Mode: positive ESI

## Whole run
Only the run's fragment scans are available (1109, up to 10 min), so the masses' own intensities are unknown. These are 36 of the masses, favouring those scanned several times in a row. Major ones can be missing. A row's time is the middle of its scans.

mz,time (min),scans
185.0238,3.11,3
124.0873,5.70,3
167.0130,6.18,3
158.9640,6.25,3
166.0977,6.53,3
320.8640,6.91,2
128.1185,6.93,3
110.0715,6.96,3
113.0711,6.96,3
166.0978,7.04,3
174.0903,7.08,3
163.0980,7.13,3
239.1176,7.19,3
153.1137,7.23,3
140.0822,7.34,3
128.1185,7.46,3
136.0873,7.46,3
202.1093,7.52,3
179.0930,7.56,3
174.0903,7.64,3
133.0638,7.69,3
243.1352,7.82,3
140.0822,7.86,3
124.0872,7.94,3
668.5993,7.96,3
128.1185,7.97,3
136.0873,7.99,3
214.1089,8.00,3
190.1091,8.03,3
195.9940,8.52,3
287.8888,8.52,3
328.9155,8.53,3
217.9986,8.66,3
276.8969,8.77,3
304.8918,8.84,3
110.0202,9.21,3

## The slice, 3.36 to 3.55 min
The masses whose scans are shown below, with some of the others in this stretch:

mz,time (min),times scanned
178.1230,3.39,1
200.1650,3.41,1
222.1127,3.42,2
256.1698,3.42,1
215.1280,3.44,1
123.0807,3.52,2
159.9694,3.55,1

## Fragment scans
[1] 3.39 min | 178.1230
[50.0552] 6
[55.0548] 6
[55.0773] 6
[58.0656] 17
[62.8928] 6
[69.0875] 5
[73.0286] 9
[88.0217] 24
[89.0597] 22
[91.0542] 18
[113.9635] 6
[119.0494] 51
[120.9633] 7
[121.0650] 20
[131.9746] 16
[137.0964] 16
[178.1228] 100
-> Ion formula C11H16NO+; adduct and structure open.
Annotated peaks: 55.0548 = C4H7+ (loss of C7H9NO) | 58.0656 = C3H8N+ (loss of C8H8O) | 91.0542 = C7H7+ (loss of C4H9NO) | 119.0494 = C8H7O+ (loss of C3H9N) | 121.0650 = C8H9O+ (loss of C3H7N) | 137.0964 = C9H13O+ (loss of C2H3N) | 178.1228 = C11H16NO+ (precursor)

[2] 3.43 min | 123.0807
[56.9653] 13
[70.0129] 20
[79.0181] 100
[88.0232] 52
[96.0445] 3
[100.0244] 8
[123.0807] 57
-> Likely formula C8H10O ([M+H]+, ion C8H11O+).
Annotated peaks: 79.0181 = C5H3O+ (loss of C3H8) | 123.0807 = C8H11O+ (precursor)

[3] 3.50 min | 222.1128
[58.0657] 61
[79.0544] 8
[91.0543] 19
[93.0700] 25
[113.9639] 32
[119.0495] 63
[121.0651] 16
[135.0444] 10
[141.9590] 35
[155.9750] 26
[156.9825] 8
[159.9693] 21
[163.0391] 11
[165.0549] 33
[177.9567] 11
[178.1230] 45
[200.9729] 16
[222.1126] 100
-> Ion formula C12H16NO3+; adduct and structure open.
Annotated peaks: 58.0657 = C3H8N+ (loss of C9H8O3) | 79.0544 = C6H7+ (loss of C6H9NO3) | 91.0543 = C7H7+ (loss of C5H9NO3) | 93.0700 = C7H9+ (loss of C5H7NO3) | 119.0495 = C8H7O+ (loss of C4H9NO2) | 121.0651 = C8H9O+ (loss of C4H7NO2) | 135.0444 = C8H7O2+ (loss of C4H9NO) | 163.0391 = C9H7O3+ (loss of C3H9N) | 165.0549 = C9H9O3+ (loss of C3H7N) | 178.1230 = C11H16NO+ (loss of CO2) | 222.1126 = C12H16NO3+ (precursor)

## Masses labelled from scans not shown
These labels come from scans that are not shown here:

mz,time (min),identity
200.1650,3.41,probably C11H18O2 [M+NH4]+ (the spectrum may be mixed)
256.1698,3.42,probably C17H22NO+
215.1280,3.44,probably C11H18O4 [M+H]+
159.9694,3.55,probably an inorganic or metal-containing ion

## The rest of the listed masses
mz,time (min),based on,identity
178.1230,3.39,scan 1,C11H16NO+
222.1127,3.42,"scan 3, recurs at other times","C12H16NO3+ (perhaps background, or a peak's tail)"
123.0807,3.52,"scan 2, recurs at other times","probably C8H10O [M+H]+ (perhaps background, or a peak's tail)"